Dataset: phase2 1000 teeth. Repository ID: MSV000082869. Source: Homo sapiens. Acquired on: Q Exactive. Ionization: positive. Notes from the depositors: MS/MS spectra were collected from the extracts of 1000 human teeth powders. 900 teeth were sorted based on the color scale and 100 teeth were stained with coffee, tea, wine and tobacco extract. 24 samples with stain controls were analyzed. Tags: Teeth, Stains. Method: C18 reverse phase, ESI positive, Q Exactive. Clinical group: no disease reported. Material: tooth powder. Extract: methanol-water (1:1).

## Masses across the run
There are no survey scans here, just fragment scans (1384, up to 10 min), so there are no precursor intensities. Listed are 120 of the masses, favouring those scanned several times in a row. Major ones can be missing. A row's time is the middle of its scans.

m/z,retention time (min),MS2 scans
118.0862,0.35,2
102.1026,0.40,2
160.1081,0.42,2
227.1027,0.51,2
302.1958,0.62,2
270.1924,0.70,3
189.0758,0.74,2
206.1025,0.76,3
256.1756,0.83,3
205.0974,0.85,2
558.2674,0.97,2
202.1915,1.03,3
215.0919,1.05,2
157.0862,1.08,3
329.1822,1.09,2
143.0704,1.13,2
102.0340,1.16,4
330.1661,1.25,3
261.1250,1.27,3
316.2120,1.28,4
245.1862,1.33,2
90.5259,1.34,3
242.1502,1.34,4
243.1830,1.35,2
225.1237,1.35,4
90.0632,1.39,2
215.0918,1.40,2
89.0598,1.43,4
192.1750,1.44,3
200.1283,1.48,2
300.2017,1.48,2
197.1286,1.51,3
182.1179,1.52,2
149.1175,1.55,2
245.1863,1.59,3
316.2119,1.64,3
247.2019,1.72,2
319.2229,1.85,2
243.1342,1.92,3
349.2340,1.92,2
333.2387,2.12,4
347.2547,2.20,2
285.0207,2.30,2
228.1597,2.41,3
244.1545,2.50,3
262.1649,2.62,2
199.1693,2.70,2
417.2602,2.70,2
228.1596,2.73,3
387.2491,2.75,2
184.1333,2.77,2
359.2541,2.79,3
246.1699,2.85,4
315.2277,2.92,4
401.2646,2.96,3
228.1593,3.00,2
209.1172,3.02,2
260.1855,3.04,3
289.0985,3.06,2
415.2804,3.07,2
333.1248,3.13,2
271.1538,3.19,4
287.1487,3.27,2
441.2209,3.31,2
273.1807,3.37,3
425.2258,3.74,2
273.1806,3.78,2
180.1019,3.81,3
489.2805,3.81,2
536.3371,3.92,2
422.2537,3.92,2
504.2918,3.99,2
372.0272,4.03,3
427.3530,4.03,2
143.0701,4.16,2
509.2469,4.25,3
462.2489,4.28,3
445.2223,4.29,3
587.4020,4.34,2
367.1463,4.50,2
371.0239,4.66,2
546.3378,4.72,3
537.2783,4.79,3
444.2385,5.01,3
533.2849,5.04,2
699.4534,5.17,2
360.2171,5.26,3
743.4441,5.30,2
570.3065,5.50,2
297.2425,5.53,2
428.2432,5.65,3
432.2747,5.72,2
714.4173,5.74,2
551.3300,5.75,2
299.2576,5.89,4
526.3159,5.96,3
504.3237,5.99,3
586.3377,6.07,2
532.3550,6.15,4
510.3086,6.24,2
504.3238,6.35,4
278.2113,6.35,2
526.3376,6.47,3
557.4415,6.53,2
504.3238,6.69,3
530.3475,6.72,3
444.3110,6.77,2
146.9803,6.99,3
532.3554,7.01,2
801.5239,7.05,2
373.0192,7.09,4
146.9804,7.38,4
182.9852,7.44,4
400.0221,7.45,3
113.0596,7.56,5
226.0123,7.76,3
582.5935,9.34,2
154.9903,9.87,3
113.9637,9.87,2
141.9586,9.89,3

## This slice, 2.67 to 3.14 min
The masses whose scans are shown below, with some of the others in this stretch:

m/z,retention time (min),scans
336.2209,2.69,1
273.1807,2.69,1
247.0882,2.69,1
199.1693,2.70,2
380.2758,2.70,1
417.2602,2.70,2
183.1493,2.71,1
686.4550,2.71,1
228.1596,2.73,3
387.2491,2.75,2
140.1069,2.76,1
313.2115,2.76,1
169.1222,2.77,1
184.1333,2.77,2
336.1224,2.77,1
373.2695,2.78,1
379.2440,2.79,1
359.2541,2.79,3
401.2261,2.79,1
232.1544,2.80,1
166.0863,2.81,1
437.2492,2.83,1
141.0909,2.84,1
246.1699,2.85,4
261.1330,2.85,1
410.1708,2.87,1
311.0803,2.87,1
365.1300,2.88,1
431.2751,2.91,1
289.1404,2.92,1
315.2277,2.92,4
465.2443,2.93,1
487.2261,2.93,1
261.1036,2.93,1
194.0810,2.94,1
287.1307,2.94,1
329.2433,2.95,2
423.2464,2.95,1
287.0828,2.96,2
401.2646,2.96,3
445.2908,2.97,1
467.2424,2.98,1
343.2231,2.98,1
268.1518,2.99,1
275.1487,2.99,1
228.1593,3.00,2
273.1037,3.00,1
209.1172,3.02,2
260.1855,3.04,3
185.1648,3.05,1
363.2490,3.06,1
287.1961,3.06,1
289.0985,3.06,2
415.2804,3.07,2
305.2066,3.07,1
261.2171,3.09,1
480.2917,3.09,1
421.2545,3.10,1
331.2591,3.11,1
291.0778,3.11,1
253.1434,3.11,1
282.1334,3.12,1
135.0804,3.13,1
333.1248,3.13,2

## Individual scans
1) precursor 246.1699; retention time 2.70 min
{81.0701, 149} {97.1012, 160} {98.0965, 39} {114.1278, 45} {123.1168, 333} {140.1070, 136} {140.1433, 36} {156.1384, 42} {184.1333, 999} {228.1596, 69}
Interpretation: Ion formula C12H24NO4+; adduct and structure open. (p = 1.00). Likely class: Carboxylic acids and derivatives.
Peak assignments: 81.0701 C6H9+ | 97.1012 C7H13+ | 114.1278 C7H16N+ | 123.1168 C9H15+ | 140.1070 C8H14NO+ | 156.1384 C9H18NO+ loss of C3H6O3 | 184.1333 C10H18NO2+ loss of C2H6O2 | 228.1596 C12H22NO3+ loss of H2O

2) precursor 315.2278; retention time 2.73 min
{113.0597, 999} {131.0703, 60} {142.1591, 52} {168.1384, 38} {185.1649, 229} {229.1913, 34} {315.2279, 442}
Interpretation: Ion formula C16H31N2O4+; adduct and structure open. (p = 0.99).
Peak assignments: 113.0597 C6H9O2+ | 131.0703 C6H11O3+ | 142.1591 C9H20N+ | 185.1649 C10H21N2O+ | 315.2279 C16H31N2O4+ (precursor)

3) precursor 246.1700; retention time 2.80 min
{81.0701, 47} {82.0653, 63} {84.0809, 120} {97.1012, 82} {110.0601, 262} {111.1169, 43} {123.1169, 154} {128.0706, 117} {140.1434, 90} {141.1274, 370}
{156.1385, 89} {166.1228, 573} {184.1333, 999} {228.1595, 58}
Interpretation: Ion formula C12H24NO4+; adduct and structure open. (p = 1.00).
Peak assignments: 81.0701 C6H9+ | 82.0653 C5H8N+ | 84.0809 C5H10N+ | 97.1012 C7H13+ | 110.0601 C6H8NO+ | 111.1169 C8H15+ | 123.1169 C9H15+ | 128.0706 C6H10NO2+ | 140.1434 C9H18N+ | 141.1274 C9H17O+ | 156.1385 C9H18NO+ loss of C3H6O3 | 166.1228 C10H16NO+ | 184.1333 C10H18NO2+ loss of C2H6O2 | 228.1595 C12H22NO3+ loss of H2O

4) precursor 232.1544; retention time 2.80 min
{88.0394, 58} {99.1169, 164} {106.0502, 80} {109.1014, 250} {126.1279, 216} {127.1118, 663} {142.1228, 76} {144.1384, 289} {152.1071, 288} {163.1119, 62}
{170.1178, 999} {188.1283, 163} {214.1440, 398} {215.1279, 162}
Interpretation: Ion formula C11H22NO4+; adduct and structure open. (p = 1.00).
Peak assignments: 88.0394 C3H6NO2+ | 99.1169 C7H15+ | 106.0502 C3H8NO3+ | 109.1014 C8H13+ | 126.1279 C8H16N+ | 127.1118 C8H15O+ | 142.1228 C8H16NO+ loss of C3H6O3 | 144.1384 C8H18NO+ loss of C3H4O3 | 152.1071 C9H14NO+ | 170.1178 C9H16NO2+ loss of C2H6O2 | 188.1283 C9H18NO3+ loss of C2H4O | 214.1440 C11H20NO3+ loss of H2O | 215.1279 C11H19O4+ loss of NH3

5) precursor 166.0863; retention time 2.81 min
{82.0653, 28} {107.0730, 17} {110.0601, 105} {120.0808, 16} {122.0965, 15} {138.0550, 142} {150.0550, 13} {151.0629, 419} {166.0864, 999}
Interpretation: Ion formula C9H12NO2+; adduct and structure open. (p = 1.00).
Peak assignments: 82.0653 C5H8N+ loss of C4H4O2 | 110.0601 C6H8NO+ loss of C3H4O | 138.0550 C7H8NO2+ loss of C2H4 | 151.0629 C8H9NO2+• | 166.0864 C9H12NO2+ (precursor)

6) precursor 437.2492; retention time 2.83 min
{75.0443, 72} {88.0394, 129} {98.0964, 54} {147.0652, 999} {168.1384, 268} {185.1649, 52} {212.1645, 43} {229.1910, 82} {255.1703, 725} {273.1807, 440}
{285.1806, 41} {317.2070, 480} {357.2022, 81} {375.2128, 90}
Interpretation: C19H37N2O9+; most likely C19H36N2O9 as [M+H]+. No structure assigned. (p = 0.94). Likely class: Carboxylic acids and derivatives.
Peak assignments: 75.0443 C3H7O2+ | 88.0394 C3H6NO2+ | 98.0964 C6H12N+ | 147.0652 C6H11O4+ | 168.1384 C10H18NO+ | 185.1649 C10H21N2O+ | 212.1645 C12H22NO2+ | 229.1910 C12H25N2O2+ | 255.1703 C13H23N2O3+ | 273.1807 C13H25N2O4+ | 285.1806 C14H25N2O4+ | 317.2070 C15H29N2O5+ | 357.2022 C17H29N2O6+ | 375.2128 C17H31N2O7+ loss of C2H6O2

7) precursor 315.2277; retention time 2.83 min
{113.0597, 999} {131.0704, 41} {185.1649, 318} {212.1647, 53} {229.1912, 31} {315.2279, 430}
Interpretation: Ion formula C16H31N2O4+; adduct and structure open. (p = 0.99).
Peak assignments: 113.0597 C6H9O2+ | 131.0704 C6H11O3+ | 185.1649 C10H21N2O+ | 212.1647 C12H22NO2+ | 315.2279 C16H31N2O4+ (precursor)

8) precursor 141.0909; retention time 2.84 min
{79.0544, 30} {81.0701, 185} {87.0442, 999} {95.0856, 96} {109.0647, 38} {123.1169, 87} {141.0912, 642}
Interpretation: Ion formula C8H13O2+; adduct and structure open. (p = 0.99).
Peak assignments: 81.0701 C6H9+ loss of C2H4O2 | 87.0442 C4H7O2+ loss of C4H6 | 95.0856 C7H11+ loss of CH2O2 | 141.0912 C8H13O2+ (precursor)

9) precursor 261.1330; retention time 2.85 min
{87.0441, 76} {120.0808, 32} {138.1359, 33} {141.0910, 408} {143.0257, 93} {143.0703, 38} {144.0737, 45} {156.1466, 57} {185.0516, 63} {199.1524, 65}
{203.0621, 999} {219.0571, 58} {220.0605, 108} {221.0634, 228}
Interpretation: Ion formula probably C12H21O6+. This ion alone may not settle the call. Much of the strong signal is not assigned to this ion.

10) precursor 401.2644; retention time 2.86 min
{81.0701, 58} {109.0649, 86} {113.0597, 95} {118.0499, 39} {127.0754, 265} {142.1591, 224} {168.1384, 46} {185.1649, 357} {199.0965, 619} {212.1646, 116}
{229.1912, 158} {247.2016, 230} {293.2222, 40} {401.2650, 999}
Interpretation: C20H37N2O6+; most likely C20H36N2O6 as [M+H]+. No structure assigned. (p = 0.90).
Peak assignments: 81.0701 C6H9+ | 109.0649 C7H9O+ | 113.0597 C6H9O2+ | 118.0499 C4H8NO3+ | 127.0754 C7H11O2+ | 142.1591 C9H20N+ | 168.1384 C10H18NO+ | 185.1649 C10H21N2O+ | 199.0965 C10H15O4+ | 212.1646 C12H22NO2+ | 229.1912 C12H25N2O2+ | 247.2016 C12H27N2O3+ | 293.2222 C17H29N2O2+ | 401.2650 C20H37N2O6+ (precursor)

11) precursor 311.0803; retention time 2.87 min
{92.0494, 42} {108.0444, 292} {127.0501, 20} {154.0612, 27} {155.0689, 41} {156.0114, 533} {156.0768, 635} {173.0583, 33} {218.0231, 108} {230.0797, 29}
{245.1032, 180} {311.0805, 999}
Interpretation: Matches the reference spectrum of Sulfadimethoxine. Formula C12H14N4O4S, ion [M+H]+, structure COc1cc(NS(=O)(=O)c2ccc(N)cc2)nc(OC)n1. No standard was run, so an isomer is possible.
Peak assignments: 92.0494 C6H6N+ (piece *c1ccc(N)cc1) | 108.0444 C6H6NO+ | 127.0501 C5H7N2O2+ | 154.0612 C6H8N3O2+ (piece *Nc1cc(OC)nc(OC)n1) | 156.0114 C6H6NO2S+ (piece *S(=O)(=O)c1ccc(N)cc1) | 156.0768 C6H10N3O2+ (piece *Nc1cc(OC)nc(OC)n1) | 218.0231 C6H8N3O4S+ (piece *S(=O)(=O)Nc1cc(OC)nc(OC)n1) | 245.1032 C12H13N4O2+ loss of H2O2S | 311.0805 C12H15N4O4S+ (precursor)

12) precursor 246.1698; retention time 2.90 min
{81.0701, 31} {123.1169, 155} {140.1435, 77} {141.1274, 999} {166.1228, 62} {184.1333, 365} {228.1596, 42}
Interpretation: Ion formula C12H24NO4+; adduct and structure open. (p = 1.00).
Peak assignments: 123.1169 C9H15+ | 140.1435 C9H18N+ | 141.1274 C9H17O+ | 166.1228 C10H16NO+ | 184.1333 C10H18NO2+ loss of C2H6O2 | 228.1596 C12H22NO3+ loss of H2O

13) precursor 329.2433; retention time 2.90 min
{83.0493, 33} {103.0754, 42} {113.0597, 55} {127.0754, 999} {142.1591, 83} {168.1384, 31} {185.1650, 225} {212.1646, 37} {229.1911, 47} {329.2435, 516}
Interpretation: Ion formula probably C17H33N2O4+. (p = 0.85).
Peak assignments: 103.0754 C5H11O2+ | 113.0597 C6H9O2+ | 127.0754 C7H11O2+ | 142.1591 C9H20N+ | 185.1650 C10H21N2O+ | 229.1911 C12H25N2O2+ | 329.2435 C17H33N2O4+ (precursor)

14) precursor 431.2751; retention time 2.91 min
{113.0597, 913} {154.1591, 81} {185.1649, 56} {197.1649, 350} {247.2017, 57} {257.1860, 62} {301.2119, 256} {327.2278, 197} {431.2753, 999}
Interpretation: Ion formula probably C21H39N2O7+. (p = 0.64).
Peak assignments: 113.0597 C6H9O2+ | 154.1591 C10H20N+ | 185.1649 C10H21N2O+ | 197.1649 C11H21N2O+ | 247.2017 C12H27N2O3+ | 257.1860 C13H25N2O3+ | 301.2119 C15H29N2O4+ | 327.2278 C17H31N2O4+ | 431.2753 C21H39N2O7+ (precursor)

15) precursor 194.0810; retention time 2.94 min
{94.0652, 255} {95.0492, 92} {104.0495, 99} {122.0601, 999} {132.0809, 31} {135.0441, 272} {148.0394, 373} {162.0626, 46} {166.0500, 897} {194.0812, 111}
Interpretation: C10H12NO3+; most likely C10H11NO3 as [M+H]+. No structure assigned. (p = 0.92). Likely class: Benzene and substituted derivatives.
Peak assignments: 94.0652 C6H8N+ | 95.0492 C6H7O+ loss of C4H5NO2 | 104.0495 C7H6N+ loss of C3H6O3 | 122.0601 C7H8NO+ loss of C3H4O2 | 135.0441 C8H7O2+ loss of C2H5NO | 148.0394 C8H6NO2+ loss of C2H6O | 166.0500 C8H8NO3+ loss of C2H4 | 194.0812 C10H12NO3+ (precursor)

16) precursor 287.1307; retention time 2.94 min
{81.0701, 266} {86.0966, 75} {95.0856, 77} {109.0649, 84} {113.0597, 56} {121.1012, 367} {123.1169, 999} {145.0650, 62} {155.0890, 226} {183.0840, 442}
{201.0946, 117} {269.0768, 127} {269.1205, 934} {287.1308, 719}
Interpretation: Ion formula probably C14H23O4S+. (p = 0.54).
Peak assignments: 81.0701 C6H9+ | 95.0856 C7H11+ | 109.0649 C7H9O+ | 113.0597 C6H9O2+ | 121.1012 C9H13+ | 123.1169 C9H15+ | 145.0650 C10H9O+ | 155.0890 C9H15S+ | 183.0840 C10H15OS+ | 201.0946 C10H17O2S+ loss of C4H6O2 | 269.1205 C14H21O3S+ loss of H2O | 287.1308 C14H23O4S+ (precursor)

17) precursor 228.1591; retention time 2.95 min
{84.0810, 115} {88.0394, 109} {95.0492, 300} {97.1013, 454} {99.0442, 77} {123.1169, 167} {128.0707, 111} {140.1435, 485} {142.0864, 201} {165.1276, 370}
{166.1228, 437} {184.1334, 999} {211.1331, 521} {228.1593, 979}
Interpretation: Ion formula C12H22NO3+; adduct and structure open. (p = 1.00).
Peak assignments: 84.0810 C5H10N+ | 88.0394 C3H6NO2+ | 95.0492 C6H7O+ | 97.1013 C7H13+ | 99.0442 C5H7O2+ | 123.1169 C9H15+ | 128.0707 C6H10NO2+ | 140.1435 C9H18N+ loss of C3H4O3 | 142.0864 C7H12NO2+ loss of C5H10O | 165.1276 C11H17O+ loss of CH5NO2 | 166.1228 C10H16NO+ loss of C2H6O2 | 184.1334 C10H18NO2+ loss of C2H4O | 211.1331 C12H19O3+ loss of NH3 | 228.1593 C12H22NO3+ (precursor)

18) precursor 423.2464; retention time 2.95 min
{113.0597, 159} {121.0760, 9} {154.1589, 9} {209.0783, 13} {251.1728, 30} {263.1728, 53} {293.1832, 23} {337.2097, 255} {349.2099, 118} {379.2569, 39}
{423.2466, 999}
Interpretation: Comes out with scan 10, and together they fit one molecule, C20H36N2O6, as [M+H]+ there and [M+Na]+ here. The ion is then C20H36N2NaO6+.
Peak assignments: 113.0597 C6H9O2+ | 209.0783 C9H14NaO4+ | 251.1728 C12H24N2NaO2+ | 263.1728 C13H24N2NaO2+ | 293.1832 C14H26N2NaO3+ | 337.2097 C16H30N2NaO4+ loss of C4H6O2 | 349.2099 C17H30N2NaO4+ loss of C3H6O2 | 379.2569 C19H36N2NaO4+ loss of CO2 | 423.2466 C20H36N2NaO6+ (precursor)

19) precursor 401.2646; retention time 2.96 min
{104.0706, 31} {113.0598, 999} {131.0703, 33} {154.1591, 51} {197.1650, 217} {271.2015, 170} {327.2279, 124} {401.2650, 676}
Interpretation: C20H37N2O6+; most likely C20H36N2O6 as [M+H]+. No structure assigned. (p = 0.98). Likely class: Carboxylic acids and derivatives.
Peak assignments: 113.0598 C6H9O2+ | 154.1591 C10H20N+ | 197.1650 C11H21N2O+ | 271.2015 C14H27N2O3+ | 327.2279 C17H31N2O4+ loss of C3H6O2 | 401.2650 C20H37N2O6+ (precursor)

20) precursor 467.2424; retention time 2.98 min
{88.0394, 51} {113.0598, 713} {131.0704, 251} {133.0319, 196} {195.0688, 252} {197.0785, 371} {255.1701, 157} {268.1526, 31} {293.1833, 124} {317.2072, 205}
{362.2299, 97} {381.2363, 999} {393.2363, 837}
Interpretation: Small ions: 131.0704 C6H11O3+, 88.0394 C3H6NO2+.

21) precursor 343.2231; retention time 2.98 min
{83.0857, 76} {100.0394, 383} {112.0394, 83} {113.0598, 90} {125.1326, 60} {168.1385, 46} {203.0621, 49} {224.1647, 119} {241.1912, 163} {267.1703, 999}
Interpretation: C17H31N2O5+; most likely C17H30N2O5 as [M+H]+. No structure assigned. (p = 0.95).
Peak assignments: 83.0857 C6H11+ | 100.0394 C4H6NO2+ | 112.0394 C5H6NO2+ | 113.0598 C6H9O2+ | 125.1326 C9H17+ | 168.1385 C10H18NO+ | 224.1647 C13H22NO2+ | 241.1912 C13H25N2O2+ | 267.1703 C14H23N2O3+ loss of C3H8O2

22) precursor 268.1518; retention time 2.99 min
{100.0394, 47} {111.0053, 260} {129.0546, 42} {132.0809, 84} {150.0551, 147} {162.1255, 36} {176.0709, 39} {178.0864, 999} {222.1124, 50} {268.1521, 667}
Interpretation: Ion formula probably C12H23NNaO4+.

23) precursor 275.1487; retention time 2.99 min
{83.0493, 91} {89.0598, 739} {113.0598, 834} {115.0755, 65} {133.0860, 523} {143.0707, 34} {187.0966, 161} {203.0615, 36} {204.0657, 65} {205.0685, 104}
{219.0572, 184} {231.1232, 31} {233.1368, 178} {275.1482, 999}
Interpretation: Ion formula C13H23O6+; adduct and structure open. (p = 0.94).
Peak assignments: 83.0493 C5H7O+ | 89.0598 C4H9O2+ | 113.0598 C6H9O2+ | 115.0755 C6H11O2+ | 133.0860 C6H13O3+ | 143.0707 C7H11O3+ | 187.0966 C9H15O4+ loss of C4H8O2 | 275.1482 C13H23O6+ (precursor)

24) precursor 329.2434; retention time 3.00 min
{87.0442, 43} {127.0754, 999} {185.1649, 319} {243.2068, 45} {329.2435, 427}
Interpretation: Ion formula probably C17H33N2O4+. (p = 0.85).
Peak assignments: 87.0442 C4H7O2+ | 127.0754 C7H11O2+ | 185.1649 C10H21N2O+ | 243.2068 C13H27N2O2+ loss of C4H6O2 | 329.2435 C17H33N2O4+ (precursor)

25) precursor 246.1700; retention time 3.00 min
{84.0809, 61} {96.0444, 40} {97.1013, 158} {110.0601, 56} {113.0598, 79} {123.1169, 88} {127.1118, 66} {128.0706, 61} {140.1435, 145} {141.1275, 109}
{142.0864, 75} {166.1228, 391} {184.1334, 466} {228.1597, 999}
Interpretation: Ion formula C12H24NO4+; adduct and structure open. (p = 1.00).
Peak assignments: 84.0809 C5H10N+ | 97.1013 C7H13+ | 110.0601 C6H8NO+ | 113.0598 C6H9O2+ | 123.1169 C9H15+ | 127.1118 C8H15O+ | 128.0706 C6H10NO2+ | 140.1435 C9H18N+ | 141.1275 C9H17O+ | 142.0864 C7H12NO2+ | 166.1228 C10H16NO+ | 184.1334 C10H18NO2+ loss of C2H6O2 | 228.1597 C12H22NO3+ loss of H2O

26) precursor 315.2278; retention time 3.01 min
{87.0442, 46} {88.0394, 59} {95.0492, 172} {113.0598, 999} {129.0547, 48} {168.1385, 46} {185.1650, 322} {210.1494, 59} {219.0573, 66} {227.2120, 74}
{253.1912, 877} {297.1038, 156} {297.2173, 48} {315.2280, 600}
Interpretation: C16H31N2O4+; most likely C16H30N2O4 as [M+H]+. No structure assigned. (p = 0.89).
Peak assignments: 87.0442 C4H7O2+ | 88.0394 C3H6NO2+ | 95.0492 C6H7O+ | 113.0598 C6H9O2+ | 129.0547 C6H9O3+ | 168.1385 C10H18NO+ | 185.1650 C10H21N2O+ | 210.1494 C12H20NO2+ | 227.2120 C13H27N2O+ loss of C3H4O3 | 253.1912 C14H25N2O2+ loss of C2H6O2 | 297.2173 C16H29N2O3+ loss of H2O | 315.2280 C16H31N2O4+ (precursor)

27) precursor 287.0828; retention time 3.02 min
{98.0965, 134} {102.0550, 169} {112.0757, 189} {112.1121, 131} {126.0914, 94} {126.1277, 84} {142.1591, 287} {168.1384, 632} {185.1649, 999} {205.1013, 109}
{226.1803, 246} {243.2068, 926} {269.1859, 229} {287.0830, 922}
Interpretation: Small ions: 112.1121 C7H14N+, 102.0550 C4H8NO2+, 98.0965 C6H12N+.

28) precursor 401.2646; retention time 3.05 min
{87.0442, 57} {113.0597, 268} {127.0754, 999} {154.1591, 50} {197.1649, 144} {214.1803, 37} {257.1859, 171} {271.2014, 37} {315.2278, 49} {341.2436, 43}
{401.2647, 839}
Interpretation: C20H37N2O6+; most likely C20H36N2O6 as [M+H]+. No structure assigned. (p = 0.75). Likely class: Carboxylic acids and derivatives.
Peak assignments: 87.0442 C4H7O2+ | 113.0597 C6H9O2+ | 127.0754 C7H11O2+ | 154.1591 C10H20N+ | 197.1649 C11H21N2O+ | 257.1859 C13H25N2O3+ | 315.2278 C16H31N2O4+ loss of C4H6O2 | 341.2436 C18H33N2O4+ loss of C2H4O2 | 401.2647 C20H37N2O6+ (precursor)

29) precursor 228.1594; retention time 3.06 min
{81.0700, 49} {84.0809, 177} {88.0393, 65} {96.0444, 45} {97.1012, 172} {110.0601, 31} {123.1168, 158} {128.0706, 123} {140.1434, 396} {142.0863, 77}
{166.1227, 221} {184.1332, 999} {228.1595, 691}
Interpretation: Ion formula C12H22NO3+; adduct and structure open. (p = 0.99).
Peak assignments: 81.0700 C6H9+ | 84.0809 C5H10N+ | 88.0393 C3H6NO2+ | 96.0444 C5H6NO+ | 97.1012 C7H13+ | 123.1168 C9H15+ | 128.0706 C6H10NO2+ | 140.1434 C9H18N+ loss of C3H4O3 | 142.0863 C7H12NO2+ loss of C5H10O | 166.1227 C10H16NO+ loss of C2H6O2 | 184.1332 C10H18NO2+ loss of C2H4O | 228.1595 C12H22NO3+ (precursor)

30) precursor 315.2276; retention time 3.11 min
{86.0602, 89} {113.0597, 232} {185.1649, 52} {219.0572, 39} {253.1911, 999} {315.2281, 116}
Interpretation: C16H31N2O4+; most likely C16H30N2O4 as [M+H]+. No structure assigned. (p = 0.91).
Peak assignments: 86.0602 C4H8NO+ | 113.0597 C6H9O2+ | 185.1649 C10H21N2O+ | 253.1911 C14H25N2O2+ loss of C2H6O2 | 315.2281 C16H31N2O4+ (precursor)

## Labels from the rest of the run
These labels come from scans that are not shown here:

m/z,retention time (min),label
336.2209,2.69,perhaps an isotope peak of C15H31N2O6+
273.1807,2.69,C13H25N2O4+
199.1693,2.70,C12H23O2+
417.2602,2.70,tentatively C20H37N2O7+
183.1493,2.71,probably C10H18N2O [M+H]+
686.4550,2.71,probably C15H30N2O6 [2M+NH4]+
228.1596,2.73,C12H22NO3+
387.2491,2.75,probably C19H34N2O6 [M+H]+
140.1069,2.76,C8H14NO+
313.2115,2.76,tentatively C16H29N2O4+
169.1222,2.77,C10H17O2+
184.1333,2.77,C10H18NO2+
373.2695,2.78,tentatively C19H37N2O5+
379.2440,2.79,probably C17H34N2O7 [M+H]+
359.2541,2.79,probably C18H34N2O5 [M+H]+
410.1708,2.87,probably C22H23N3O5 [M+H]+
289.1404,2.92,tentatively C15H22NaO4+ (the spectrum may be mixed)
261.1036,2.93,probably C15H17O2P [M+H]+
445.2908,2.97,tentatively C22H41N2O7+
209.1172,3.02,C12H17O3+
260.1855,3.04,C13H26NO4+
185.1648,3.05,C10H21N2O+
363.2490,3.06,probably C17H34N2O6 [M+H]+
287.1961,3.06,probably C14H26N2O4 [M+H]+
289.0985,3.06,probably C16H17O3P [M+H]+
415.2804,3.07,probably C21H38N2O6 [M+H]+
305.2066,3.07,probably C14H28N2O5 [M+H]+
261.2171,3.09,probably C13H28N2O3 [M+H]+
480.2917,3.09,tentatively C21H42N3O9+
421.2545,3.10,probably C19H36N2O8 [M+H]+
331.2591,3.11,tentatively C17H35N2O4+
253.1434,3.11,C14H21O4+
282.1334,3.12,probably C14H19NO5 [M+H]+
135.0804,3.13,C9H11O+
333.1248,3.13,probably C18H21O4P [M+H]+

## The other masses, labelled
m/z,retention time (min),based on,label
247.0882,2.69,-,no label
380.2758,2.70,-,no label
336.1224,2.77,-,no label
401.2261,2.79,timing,probably [M+Na]+ of the molecule that gives 379.2440 (C17H34N2O7)
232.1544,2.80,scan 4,C11H22NO4+
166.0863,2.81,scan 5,C9H12NO2+
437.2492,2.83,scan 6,probably C19H36N2O9 [M+H]+
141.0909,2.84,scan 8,C8H13O2+
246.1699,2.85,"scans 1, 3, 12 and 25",C12H24NO4+
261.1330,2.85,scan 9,tentatively C12H21O6+ (the spectrum may be mixed)
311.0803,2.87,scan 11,"putatively Sulfadimethoxine, C12H14N4O4S [M+H]+, often an added standard"
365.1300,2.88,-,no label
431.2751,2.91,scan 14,tentatively C21H39N2O7+
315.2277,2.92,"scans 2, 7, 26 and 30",probably C16H30N2O4 [M+H]+
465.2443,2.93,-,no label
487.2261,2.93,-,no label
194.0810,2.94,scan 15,probably C10H11NO3 [M+H]+
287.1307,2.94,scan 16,tentatively C14H23O4S+
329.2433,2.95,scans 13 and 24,tentatively C17H33N2O4+
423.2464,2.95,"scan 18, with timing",probably [M+Na]+ of the molecule that gives 401.2646 (C20H36N2O6)
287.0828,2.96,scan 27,no label
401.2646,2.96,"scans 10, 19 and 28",probably C20H36N2O6 [M+H]+
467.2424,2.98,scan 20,no label
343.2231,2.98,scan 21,probably C17H30N2O5 [M+H]+
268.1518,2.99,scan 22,tentatively C12H23NNaO4+
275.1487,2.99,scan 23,C13H23O6+
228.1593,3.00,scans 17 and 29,C12H22NO3+
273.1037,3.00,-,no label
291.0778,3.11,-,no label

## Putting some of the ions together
- At 2.79 min, 2 masses probably come from one molecule, C17H34N2O7: 379.2440 [M+H]+ and 401.2261 [M+Na]+.
- At 2.96 min, 2 masses probably come from one molecule, C20H36N2O6: 401.2646 [M+H]+ and 423.2464 [M+Na]+.